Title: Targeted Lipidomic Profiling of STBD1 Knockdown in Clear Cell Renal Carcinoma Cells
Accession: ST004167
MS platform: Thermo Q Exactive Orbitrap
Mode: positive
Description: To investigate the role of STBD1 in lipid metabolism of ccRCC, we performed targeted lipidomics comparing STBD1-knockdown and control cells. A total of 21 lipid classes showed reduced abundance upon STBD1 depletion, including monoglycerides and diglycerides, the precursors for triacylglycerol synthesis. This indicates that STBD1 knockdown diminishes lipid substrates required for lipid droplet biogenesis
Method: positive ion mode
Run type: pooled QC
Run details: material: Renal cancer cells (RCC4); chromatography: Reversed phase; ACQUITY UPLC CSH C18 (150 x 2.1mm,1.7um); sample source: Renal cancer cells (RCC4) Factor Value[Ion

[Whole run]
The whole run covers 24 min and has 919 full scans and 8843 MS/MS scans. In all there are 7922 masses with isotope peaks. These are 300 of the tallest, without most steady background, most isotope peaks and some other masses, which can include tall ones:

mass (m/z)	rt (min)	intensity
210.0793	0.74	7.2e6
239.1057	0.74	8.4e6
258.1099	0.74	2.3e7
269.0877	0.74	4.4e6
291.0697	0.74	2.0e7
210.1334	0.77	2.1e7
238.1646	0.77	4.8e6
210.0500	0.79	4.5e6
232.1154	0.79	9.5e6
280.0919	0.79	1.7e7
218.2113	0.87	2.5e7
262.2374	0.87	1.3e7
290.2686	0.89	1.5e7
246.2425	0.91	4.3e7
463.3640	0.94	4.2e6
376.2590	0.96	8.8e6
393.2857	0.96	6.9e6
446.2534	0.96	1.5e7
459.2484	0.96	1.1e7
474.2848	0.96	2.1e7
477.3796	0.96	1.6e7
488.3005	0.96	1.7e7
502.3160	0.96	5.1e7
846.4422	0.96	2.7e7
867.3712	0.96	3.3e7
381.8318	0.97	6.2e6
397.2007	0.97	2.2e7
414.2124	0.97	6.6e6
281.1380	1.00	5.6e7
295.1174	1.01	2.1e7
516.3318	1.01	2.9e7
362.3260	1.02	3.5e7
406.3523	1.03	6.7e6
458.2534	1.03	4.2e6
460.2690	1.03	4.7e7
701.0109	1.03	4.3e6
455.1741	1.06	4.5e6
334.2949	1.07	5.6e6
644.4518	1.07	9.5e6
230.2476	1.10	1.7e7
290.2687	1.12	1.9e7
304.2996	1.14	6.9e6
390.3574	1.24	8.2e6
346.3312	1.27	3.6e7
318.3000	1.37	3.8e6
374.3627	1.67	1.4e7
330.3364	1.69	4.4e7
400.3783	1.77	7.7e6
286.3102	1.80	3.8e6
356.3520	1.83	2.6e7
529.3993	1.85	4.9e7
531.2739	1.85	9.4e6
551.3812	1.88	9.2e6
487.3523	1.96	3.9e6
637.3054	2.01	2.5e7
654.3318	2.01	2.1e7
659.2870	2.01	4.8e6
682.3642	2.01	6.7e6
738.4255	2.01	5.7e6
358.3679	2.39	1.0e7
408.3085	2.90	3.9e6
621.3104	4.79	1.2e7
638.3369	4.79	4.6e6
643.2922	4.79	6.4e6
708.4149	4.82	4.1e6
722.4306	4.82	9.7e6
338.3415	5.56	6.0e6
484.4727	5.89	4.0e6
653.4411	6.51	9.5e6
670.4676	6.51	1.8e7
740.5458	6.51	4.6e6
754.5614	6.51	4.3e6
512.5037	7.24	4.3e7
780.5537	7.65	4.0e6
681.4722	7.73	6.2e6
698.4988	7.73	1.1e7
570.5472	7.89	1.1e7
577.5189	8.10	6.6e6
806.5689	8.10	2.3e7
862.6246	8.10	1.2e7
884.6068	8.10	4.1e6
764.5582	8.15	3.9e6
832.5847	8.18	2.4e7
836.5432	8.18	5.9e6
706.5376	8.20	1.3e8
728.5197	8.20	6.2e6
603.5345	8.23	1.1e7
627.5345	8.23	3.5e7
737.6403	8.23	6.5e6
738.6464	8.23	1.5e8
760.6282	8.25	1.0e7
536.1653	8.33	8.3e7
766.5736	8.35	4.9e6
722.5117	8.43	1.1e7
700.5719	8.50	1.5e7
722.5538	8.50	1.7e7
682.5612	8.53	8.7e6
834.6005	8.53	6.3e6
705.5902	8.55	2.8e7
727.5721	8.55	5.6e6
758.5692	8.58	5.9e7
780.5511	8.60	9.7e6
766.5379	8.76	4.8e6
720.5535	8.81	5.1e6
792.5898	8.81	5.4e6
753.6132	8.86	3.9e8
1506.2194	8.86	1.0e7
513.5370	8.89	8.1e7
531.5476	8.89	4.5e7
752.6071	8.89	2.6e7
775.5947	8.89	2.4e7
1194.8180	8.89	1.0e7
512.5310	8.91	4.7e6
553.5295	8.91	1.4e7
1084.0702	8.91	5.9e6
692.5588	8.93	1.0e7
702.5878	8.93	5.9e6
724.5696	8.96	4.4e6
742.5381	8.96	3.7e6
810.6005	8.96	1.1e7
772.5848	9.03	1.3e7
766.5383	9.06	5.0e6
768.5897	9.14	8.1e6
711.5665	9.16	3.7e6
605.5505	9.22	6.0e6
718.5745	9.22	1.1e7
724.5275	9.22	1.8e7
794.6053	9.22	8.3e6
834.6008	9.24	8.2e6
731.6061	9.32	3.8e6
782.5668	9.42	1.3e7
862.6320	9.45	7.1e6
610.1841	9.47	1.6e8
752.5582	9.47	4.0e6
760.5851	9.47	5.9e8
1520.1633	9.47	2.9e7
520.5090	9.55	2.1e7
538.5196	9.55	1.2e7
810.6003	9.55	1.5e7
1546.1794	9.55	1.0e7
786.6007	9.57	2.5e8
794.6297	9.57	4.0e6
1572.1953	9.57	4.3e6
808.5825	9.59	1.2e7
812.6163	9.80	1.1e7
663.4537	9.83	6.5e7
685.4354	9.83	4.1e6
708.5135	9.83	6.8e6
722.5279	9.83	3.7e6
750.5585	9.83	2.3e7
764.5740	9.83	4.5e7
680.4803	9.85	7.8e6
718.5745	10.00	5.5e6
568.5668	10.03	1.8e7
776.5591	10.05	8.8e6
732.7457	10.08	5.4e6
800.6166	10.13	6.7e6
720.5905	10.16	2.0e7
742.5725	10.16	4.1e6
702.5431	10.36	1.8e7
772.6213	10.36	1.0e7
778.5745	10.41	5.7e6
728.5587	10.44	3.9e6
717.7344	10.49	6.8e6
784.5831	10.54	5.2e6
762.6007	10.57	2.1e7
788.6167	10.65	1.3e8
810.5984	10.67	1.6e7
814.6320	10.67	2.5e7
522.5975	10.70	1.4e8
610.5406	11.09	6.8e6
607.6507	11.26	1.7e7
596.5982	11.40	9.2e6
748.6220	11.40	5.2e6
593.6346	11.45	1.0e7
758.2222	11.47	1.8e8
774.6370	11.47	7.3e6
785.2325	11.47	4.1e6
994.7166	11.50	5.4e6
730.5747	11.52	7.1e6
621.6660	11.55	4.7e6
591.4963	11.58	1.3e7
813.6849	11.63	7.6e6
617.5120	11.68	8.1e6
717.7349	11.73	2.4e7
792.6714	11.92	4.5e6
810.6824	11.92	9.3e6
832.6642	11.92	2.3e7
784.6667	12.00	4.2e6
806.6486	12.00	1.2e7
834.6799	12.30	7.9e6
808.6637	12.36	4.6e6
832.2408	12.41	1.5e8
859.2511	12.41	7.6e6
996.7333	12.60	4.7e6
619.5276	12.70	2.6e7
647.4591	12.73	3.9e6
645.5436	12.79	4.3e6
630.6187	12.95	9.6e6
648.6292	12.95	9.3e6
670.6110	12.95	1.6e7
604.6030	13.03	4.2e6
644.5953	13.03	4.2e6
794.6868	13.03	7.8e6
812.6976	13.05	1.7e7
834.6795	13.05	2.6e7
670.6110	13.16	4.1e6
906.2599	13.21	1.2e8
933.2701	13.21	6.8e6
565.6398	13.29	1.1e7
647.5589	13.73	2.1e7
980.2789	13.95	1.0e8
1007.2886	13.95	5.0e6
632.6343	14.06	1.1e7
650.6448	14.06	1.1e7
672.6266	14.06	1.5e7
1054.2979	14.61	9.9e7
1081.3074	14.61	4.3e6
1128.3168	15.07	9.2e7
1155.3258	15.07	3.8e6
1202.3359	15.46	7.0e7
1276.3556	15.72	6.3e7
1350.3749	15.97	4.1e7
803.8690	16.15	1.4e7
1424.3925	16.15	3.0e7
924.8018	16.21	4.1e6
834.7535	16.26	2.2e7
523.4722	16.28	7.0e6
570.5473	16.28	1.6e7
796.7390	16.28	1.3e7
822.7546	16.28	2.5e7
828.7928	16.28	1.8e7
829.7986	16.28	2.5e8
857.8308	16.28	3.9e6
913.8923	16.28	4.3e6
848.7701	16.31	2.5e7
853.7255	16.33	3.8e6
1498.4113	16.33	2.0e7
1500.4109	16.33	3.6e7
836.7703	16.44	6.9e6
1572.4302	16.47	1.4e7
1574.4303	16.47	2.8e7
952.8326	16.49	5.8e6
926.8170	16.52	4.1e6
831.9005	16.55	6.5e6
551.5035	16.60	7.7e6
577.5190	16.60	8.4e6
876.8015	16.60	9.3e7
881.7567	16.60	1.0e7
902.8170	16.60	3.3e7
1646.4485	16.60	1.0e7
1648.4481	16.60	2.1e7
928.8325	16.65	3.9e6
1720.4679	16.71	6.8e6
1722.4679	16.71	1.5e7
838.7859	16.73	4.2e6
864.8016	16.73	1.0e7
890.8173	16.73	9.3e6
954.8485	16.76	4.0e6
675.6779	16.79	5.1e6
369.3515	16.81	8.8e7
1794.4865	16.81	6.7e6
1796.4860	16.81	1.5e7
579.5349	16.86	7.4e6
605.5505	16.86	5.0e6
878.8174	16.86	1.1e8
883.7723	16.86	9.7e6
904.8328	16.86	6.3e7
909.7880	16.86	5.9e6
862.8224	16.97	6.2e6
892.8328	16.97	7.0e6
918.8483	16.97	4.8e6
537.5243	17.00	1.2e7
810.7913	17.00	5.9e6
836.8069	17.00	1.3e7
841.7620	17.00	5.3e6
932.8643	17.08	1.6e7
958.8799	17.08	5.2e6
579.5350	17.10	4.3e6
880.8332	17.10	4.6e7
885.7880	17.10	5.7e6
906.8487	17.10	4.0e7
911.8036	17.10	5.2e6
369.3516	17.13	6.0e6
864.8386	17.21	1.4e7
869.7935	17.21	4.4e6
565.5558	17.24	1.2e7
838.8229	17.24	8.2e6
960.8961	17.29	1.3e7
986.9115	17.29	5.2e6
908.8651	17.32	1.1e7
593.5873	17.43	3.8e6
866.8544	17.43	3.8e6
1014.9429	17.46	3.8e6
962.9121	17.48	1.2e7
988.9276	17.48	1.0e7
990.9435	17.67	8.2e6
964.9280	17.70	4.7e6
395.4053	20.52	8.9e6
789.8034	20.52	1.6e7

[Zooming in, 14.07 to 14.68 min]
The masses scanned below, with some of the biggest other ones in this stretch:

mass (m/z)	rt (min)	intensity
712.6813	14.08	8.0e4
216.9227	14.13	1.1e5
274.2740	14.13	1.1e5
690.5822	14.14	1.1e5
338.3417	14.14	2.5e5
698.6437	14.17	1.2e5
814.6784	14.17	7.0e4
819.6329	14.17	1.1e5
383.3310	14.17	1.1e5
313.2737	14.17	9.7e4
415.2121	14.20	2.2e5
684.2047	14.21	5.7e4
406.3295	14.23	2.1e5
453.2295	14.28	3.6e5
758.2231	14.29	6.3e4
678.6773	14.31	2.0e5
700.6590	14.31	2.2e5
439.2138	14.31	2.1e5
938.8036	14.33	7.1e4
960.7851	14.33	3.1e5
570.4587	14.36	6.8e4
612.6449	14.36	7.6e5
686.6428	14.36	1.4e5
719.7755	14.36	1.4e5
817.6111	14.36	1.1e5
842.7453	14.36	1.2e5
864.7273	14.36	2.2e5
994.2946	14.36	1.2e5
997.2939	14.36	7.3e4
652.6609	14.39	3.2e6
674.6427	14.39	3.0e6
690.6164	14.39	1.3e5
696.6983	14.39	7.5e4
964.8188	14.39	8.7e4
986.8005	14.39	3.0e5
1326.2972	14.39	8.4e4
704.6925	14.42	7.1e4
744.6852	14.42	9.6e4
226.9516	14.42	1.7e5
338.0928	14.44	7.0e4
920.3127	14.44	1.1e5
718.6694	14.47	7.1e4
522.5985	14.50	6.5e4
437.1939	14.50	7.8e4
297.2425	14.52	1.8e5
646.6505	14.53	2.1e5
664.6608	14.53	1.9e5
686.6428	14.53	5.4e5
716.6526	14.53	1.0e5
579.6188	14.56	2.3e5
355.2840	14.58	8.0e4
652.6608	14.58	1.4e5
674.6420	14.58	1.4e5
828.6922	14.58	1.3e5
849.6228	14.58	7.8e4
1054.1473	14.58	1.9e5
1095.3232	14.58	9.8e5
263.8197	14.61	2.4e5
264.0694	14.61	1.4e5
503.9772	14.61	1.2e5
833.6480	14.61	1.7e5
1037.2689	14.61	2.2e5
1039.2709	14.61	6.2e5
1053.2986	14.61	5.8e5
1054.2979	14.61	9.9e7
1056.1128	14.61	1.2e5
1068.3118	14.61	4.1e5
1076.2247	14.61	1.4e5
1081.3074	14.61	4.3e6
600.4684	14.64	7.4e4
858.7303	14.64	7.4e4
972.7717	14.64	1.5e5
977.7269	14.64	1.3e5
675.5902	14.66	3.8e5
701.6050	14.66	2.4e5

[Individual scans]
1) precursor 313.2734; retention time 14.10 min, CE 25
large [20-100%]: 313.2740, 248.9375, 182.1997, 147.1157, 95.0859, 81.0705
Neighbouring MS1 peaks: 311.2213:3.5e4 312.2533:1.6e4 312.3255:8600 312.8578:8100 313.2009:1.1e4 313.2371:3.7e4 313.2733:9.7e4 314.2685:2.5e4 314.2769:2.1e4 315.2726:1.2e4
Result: Best ion formula, uncertain: C19H37O3+.
Peak assignments:
81.0705 C6H9+
95.0859 C7H11+
313.2740 C19H37O3+ precursor
Chance of each structure for C19H38O4 [M+H-H2O]+:
2,4-dihydroxyheptadecyl acetate, CCCCCCCCCCCCCC(O)CC(O)COC(C)=O (0.12)
not listed (0.88)

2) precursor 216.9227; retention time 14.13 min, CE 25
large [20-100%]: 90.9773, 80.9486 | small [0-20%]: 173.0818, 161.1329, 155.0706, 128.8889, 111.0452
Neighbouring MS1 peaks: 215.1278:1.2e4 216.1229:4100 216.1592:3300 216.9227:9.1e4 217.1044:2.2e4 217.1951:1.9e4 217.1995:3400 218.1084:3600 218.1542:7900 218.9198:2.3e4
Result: Reads as salt cluster ion (C2H2O4ClNa4+).

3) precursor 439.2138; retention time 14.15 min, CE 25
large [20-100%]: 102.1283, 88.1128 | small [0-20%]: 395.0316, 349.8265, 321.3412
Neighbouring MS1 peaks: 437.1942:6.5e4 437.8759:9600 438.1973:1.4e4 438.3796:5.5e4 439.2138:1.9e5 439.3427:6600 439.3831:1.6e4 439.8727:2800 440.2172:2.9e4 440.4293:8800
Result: Fragments with one fitting formula: 102.1283 C6H16N+, 88.1128 C5H14N+.

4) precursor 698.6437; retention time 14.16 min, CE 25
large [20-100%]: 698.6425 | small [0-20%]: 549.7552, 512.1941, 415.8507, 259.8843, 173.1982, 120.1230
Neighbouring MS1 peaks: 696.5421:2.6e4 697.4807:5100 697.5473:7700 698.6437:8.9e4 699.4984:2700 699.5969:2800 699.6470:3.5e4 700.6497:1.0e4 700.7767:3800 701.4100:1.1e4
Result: Best ion formula, uncertain: C44H85NNaO3+. This ion alone may not settle the call.

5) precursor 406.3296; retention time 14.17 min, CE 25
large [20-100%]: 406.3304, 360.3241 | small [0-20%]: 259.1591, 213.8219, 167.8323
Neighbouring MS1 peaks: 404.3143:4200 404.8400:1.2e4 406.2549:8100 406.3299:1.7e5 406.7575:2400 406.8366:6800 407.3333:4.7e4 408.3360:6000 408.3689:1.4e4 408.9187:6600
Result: Best ion formula, uncertain: C23H45NNaO3+.
Peak assignments:
360.3241 C22H43NNaO+ (CH2O2 lost)
406.3304 C23H45NNaO3+ precursor
Chance of each structure for C23H45NO3 [M+Na]+:
Serinolamide A, CCCCCCCCCCCCCC=CCCC(=O)N(C)C(CO)COC (0.23)
not listed (0.77)

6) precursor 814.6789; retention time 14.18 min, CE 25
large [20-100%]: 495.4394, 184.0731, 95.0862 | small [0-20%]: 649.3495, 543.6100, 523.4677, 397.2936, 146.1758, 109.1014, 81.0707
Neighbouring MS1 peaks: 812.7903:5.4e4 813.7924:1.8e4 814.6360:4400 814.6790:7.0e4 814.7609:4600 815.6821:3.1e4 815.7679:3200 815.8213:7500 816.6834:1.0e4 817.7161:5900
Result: Fragments with one fitting formula: 109.1014 C8H13+, 95.0862 C7H11+, 81.0707 C6H9+.

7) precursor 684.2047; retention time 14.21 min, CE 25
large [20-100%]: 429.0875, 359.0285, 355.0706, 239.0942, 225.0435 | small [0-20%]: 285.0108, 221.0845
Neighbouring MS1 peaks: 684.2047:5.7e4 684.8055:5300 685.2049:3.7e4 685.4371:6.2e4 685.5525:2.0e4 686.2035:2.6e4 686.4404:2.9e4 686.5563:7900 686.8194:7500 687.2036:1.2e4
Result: Likely siloxane background ion.

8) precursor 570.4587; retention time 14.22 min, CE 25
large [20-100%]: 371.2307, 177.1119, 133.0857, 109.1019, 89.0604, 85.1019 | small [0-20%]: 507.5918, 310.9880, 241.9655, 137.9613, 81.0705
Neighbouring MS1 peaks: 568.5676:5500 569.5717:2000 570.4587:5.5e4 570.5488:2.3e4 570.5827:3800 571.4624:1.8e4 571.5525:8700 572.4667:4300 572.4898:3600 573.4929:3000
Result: C29H64NO9+; most likely C29H60O9 as [M+NH4]+. No structure assigned. Class: Organooxygen compounds. This scan alone may not settle the call.
Peak assignments:
81.0705 C6H9+
85.1019 C6H13+
89.0604 C4H9O2+
109.1019 C8H13+
133.0857 C6H13O3+
177.1119 C8H17O4+
Chance of each structure for C29H60O9 [M+NH4]+:
CCCCCCCCCCCC(C)OCCOCCOCCOCCOCCOCCOCCOCCO (0.23)
CCCCCCCCCCCCCOCCOCCOCCOCCOCCOCCOCCOCCO (0.13)
CCCCCCCCCCC(CC)OCCOCCOCCOCCOCCOCCOCCOCCO (in silico) (0.03)
CCCCCCC(CCCCCC)OCCOCCOCCOCCOCCOCCOCCOCCO (in silico) (0.03)
not listed (0.58)

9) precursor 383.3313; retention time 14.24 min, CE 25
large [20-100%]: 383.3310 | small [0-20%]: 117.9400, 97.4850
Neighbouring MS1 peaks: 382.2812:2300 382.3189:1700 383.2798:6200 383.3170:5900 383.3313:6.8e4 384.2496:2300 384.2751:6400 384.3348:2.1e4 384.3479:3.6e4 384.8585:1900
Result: Best ion formula, uncertain: C27H43O+. This scan alone may not settle the call.

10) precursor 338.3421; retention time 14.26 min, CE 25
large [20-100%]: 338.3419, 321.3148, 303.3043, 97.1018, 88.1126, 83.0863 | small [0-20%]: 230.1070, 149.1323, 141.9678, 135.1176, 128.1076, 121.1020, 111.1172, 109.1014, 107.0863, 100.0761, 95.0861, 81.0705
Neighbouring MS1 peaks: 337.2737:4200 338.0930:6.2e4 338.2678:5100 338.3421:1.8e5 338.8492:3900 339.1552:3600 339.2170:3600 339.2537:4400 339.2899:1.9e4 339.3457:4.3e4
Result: Likely the lipid FA 22:1 amide (C22H43NO, [M+H]+).
Peak assignments:
81.0705 C6H9+
83.0863 C6H11+
88.1126 C5H14N+
95.0861 C7H11+
97.1018 C7H13+
100.0761 C5H10NO+
107.0863 C8H11+
109.1014 C8H13+
111.1172 C8H15+
121.1020 C9H13+
128.1076 C7H14NO+
135.1176 C10H15+
149.1323 C11H17+
338.3419 C22H44NO+ precursor

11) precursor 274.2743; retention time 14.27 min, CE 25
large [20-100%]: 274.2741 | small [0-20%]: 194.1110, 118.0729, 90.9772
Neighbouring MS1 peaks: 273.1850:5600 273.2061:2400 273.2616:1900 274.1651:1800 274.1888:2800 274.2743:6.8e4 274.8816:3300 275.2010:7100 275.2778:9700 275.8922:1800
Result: Best ion formula, uncertain: C16H36NO2+.

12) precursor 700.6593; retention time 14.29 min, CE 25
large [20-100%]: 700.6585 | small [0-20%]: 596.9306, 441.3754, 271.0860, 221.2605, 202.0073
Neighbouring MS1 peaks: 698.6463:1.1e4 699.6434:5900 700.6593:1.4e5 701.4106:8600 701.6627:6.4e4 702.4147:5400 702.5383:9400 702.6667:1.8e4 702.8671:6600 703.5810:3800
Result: Ion formula C44H87NNaO3+; adduct and structure open. This ion alone may not settle the call.

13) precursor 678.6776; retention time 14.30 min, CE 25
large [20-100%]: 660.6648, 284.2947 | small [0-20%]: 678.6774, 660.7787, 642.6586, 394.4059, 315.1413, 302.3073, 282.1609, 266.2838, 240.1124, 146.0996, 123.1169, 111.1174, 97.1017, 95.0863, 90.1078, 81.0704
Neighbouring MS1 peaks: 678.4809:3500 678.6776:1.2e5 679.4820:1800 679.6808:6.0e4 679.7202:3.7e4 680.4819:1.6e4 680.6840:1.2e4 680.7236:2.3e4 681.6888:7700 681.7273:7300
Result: Ion formula C44H88NO3+; adduct and structure open. This scan alone may not settle the call.

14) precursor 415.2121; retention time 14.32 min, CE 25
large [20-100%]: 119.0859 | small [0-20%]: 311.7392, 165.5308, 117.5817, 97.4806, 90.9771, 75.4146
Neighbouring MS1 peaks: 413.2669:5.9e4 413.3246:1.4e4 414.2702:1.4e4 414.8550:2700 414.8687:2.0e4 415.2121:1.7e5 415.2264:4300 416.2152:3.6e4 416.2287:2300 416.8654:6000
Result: Best ion formula, uncertain: C24H31O6+.
Peak assignments:
119.0859 C9H11+

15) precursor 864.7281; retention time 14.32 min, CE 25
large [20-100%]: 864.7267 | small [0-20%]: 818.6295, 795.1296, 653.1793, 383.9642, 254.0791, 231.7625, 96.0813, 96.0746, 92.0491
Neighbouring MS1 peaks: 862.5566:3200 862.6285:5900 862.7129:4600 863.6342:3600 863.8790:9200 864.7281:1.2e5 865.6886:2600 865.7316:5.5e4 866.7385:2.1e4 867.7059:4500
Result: A weak lead: HexCer 44:0;O2, C50H99NO8, [M+Na]+. This ion alone may not settle the call.
Peak assignments:
92.0491 C6H6N+
96.0813 C6H10N+
864.7267 C50H99NNaO8+ precursor

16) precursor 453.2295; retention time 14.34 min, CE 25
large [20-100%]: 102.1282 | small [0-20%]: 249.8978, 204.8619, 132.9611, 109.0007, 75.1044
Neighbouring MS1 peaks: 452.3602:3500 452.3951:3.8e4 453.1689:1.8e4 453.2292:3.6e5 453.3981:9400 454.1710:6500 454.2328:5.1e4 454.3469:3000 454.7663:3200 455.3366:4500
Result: Fragments with one fitting formula: 102.1282 C6H16N+.

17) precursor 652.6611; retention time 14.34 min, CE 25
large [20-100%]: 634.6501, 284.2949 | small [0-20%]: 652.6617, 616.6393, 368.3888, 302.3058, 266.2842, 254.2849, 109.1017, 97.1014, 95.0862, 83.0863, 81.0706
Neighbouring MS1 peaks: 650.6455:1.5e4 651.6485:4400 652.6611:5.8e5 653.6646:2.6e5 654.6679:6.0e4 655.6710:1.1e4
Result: Ion formula C42H86NO3+; adduct and structure open.

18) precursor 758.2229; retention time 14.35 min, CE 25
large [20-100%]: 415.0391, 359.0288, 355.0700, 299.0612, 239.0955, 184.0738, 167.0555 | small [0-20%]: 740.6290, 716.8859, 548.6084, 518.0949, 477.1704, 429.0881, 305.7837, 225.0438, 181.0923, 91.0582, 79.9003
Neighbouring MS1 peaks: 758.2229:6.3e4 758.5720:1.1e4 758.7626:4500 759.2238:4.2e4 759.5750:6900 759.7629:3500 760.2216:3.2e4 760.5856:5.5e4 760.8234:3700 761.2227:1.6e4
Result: Likely siloxane background ion.

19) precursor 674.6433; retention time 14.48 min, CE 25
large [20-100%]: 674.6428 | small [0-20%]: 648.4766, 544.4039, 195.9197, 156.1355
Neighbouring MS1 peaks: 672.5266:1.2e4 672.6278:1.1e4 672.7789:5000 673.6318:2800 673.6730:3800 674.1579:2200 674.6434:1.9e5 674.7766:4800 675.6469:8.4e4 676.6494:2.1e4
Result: Comes out with scan 17, and together they fit one molecule, C42H85NO3, as [M+H]+ there and [M+Na]+ here. The ion is then C42H85NNaO3+.

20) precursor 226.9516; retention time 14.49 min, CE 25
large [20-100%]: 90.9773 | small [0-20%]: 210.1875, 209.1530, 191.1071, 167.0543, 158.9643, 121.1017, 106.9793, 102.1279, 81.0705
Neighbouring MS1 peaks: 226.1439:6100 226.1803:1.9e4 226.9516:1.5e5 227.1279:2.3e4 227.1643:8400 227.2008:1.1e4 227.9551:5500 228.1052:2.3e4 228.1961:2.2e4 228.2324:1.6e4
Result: Likely salt cluster ion.

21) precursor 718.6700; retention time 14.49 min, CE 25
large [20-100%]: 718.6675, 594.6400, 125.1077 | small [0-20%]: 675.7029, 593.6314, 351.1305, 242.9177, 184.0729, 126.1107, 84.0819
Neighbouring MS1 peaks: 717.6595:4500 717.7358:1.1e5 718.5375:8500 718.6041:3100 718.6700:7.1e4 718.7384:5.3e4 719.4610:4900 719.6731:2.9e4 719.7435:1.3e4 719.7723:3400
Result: Best ion formula, uncertain: C44H89NNaO4+. This ion alone may not settle the call.

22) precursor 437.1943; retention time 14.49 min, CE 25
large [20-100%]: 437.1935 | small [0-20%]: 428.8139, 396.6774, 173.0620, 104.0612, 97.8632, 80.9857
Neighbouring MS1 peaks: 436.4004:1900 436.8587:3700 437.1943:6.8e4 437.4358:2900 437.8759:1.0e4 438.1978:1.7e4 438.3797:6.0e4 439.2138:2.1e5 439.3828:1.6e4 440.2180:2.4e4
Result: Best ion formula, uncertain: C24H30NaO6+. This scan alone may not settle the call.

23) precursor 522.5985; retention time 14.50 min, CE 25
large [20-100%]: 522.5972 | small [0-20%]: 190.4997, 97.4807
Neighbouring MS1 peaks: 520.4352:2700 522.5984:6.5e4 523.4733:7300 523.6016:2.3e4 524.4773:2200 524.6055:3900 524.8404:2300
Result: Best ion formula, uncertain: C36H76N+. This scan alone may not settle the call.

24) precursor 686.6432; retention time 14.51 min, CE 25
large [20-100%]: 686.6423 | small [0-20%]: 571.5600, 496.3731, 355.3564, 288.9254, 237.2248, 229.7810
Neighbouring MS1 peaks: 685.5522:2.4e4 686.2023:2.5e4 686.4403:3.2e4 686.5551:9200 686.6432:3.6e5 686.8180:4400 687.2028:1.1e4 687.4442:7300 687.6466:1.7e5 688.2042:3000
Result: Ion formula C43H85NNaO3+; adduct and structure open. This ion alone may not settle the call.

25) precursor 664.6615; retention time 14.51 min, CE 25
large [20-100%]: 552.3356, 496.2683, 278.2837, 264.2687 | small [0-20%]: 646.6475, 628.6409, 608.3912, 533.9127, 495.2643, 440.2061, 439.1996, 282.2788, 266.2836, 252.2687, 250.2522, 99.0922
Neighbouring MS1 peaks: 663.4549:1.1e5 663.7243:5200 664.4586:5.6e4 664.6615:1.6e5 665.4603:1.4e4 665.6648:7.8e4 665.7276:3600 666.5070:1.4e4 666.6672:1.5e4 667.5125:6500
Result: ceramide; Cer 43:1;O2; C43H85NO3; [M+H]+.
Peak assignments:
628.6409 C43H82NO+ (2 H2O lost)

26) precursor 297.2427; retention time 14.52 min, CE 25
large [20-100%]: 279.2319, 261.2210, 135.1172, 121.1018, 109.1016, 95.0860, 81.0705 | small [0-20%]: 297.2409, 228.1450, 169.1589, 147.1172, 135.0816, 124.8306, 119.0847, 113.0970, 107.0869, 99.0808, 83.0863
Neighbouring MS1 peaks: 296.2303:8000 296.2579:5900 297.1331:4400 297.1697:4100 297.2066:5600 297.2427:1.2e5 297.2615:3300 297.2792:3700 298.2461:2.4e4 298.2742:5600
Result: Ion formula C18H33O3+; adduct and structure open.
Peak assignments:
81.0705 C6H9+
83.0863 C6H11+
95.0860 C7H11+
99.0808 C6H11O+ (C12H22O2 lost)
107.0869 C8H11+ (C10H22O3 lost)
109.1016 C8H13+ (C10H20O3 lost)
113.0970 C7H13O+ (C11H20O2 lost)
121.1018 C9H13+ (C9H20O3 lost)
135.0816 C9H11O+
135.1172 C10H15+ (C8H18O3 lost)
147.1172 C11H15+
169.1589 C11H21O+ (C7H12O2 lost)
297.2409 C18H33O3+ precursor

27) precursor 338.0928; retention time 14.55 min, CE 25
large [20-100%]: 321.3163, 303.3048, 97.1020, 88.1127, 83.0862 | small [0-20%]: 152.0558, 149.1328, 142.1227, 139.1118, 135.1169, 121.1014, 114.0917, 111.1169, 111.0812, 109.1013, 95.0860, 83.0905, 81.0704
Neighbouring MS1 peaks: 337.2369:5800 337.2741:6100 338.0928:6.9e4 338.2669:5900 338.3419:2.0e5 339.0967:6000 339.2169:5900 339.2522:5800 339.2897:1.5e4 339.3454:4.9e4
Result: Fragments with one fitting formula: 135.1169 C10H15+, 121.1014 C9H13+, 114.0917 C6H12NO+, 111.1169 C8H15+, 111.0812 C7H11O+, 109.1013 C8H13+, 97.1020 C7H13+, 95.0860 C7H11+, 88.1127 C5H14N+, 83.0862 C6H11+, 81.0704 C6H9+. The spectrum may be mixed.

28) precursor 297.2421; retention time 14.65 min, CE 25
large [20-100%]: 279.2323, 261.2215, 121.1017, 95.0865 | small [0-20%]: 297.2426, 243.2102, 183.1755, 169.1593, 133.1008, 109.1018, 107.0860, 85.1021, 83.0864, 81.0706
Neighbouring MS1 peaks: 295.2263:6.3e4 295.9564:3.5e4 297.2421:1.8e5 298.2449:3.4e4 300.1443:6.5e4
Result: Ion formula C18H33O3+; adduct and structure open.
Peak assignments:
81.0706 C6H9+
83.0864 C6H11+
85.1021 C6H13+
95.0865 C7H11+
107.0860 C8H11+ (C10H22O3 lost)
109.1018 C8H13+ (C10H20O3 lost)
121.1017 C9H13+ (C9H20O3 lost)
133.1008 C10H13+
169.1593 C11H21O+ (C7H12O2 lost)
183.1755 C12H23O+ (C6H10O2 lost)
261.2215 C18H29O+ (2 H2O lost)
279.2323 C18H31O2+ (H2O lost)
297.2426 C18H33O3+ precursor

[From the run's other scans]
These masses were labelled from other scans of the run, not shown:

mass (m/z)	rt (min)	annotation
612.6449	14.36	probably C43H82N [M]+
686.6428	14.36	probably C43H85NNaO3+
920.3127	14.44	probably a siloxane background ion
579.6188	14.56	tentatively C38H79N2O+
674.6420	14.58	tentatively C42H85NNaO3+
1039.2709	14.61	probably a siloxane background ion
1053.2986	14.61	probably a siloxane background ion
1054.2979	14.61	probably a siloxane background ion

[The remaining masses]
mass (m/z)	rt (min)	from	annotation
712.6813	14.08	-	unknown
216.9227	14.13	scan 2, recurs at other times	probably a salt cluster ion (perhaps background, or a peak's tail)
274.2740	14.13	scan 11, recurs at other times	tentatively C16H36NO2+ (perhaps background, or a peak's tail)
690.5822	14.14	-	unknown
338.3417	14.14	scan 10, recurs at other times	likely FA 22:1 amide, C22H43NO [M+H]+, usually a lab contaminant (perhaps background, or a peak's tail)
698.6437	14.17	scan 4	tentatively C44H85NNaO3+
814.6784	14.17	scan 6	unknown
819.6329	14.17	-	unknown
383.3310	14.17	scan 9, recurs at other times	tentatively C27H43O+ (perhaps background, or a peak's tail)
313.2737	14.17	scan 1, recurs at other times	tentatively C19H37O3+ (perhaps background, or a peak's tail)
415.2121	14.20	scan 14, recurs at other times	tentatively C24H31O6+ (perhaps background, or a peak's tail)
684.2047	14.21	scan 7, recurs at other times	probably a siloxane background ion (perhaps background, or a peak's tail)
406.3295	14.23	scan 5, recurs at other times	tentatively C23H45NNaO3+ (perhaps background, or a peak's tail)
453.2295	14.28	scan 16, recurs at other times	unknown (perhaps background, or a peak's tail)
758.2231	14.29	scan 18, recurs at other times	probably a siloxane background ion (perhaps background, or a peak's tail)
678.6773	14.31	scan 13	probably C44H88NO3+
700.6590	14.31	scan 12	probably C44H87NNaO3+
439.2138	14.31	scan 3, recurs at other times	unknown (perhaps background, or a peak's tail)
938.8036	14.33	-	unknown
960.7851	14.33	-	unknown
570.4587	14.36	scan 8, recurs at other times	probably C29H60O9 [M+NH4]+ (perhaps background, or a peak's tail)
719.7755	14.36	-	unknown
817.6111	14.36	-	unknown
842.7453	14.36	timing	probably [M+H]+ of the molecule that gives 864.7273 (tentatively HexCer 44:0;O2)
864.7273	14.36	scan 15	tentatively HexCer 44:0;O2, C50H99NO8 [M+Na]+
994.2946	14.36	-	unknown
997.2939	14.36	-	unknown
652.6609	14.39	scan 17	probably C42H86NO3+, which with 674.6427, 690.6164 and 1326.2972 fits [M+H]+ of C42H85NO3
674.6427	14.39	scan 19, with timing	probably [M+Na]+ of the molecule that gives 652.6609 (C42H85NO3)
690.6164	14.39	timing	probably [M+K]+ of the molecule that gives 652.6609 (C42H85NO3)
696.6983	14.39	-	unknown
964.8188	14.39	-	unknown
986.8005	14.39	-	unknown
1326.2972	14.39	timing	probably [2M+Na]+ of the molecule that gives 652.6609 (C42H85NO3)
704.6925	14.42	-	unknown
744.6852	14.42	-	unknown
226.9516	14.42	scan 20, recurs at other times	probably a salt cluster ion (perhaps background, or a peak's tail)
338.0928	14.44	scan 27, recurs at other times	unknown (perhaps background, or a peak's tail)
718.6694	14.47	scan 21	tentatively C44H89NNaO4+
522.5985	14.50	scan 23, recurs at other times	tentatively C36H76N+ (perhaps background, or a peak's tail)
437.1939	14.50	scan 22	tentatively C24H30NaO6+
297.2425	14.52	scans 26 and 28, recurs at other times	C18H33O3+ (perhaps background, or a peak's tail)
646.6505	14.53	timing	probably [M+H-H2O]+ of the molecule that gives 664.6608 (Cer 43:1;O2)
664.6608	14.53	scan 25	Cer 43:1;O2, C43H85NO3 [M+H]+
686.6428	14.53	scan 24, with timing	probably [M+Na]+ of the molecule that gives 664.6608 (Cer 43:1;O2)
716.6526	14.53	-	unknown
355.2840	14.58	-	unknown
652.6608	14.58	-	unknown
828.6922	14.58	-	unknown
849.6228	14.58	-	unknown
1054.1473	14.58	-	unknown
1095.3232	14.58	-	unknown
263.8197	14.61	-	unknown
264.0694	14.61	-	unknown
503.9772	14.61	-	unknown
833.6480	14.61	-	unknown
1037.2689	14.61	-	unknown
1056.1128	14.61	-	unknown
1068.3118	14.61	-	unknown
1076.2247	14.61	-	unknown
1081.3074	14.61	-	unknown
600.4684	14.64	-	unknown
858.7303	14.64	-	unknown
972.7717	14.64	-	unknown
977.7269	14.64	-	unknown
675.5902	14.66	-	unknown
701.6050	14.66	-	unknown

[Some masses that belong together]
- At 14.36 min, 2 masses probably come from one molecule, tentatively HexCer 44:0;O2 (C50H99NO8): 864.7273 [M+Na]+ and 842.7453 [M+H]+.
- At 14.39 min, 4 masses probably come from one molecule, C42H85NO3: 652.6609 [M+H]+, 674.6427 [M+Na]+, 690.6164 [M+K]+ and 1326.2972 [2M+Na]+.
- At 14.53 min, 3 masses probably come from one molecule, Cer 43:1;O2 (C43H85NO3): 664.6608 [M+H]+, 686.6428 [M+Na]+ and 646.6505 [M+H-H2O]+.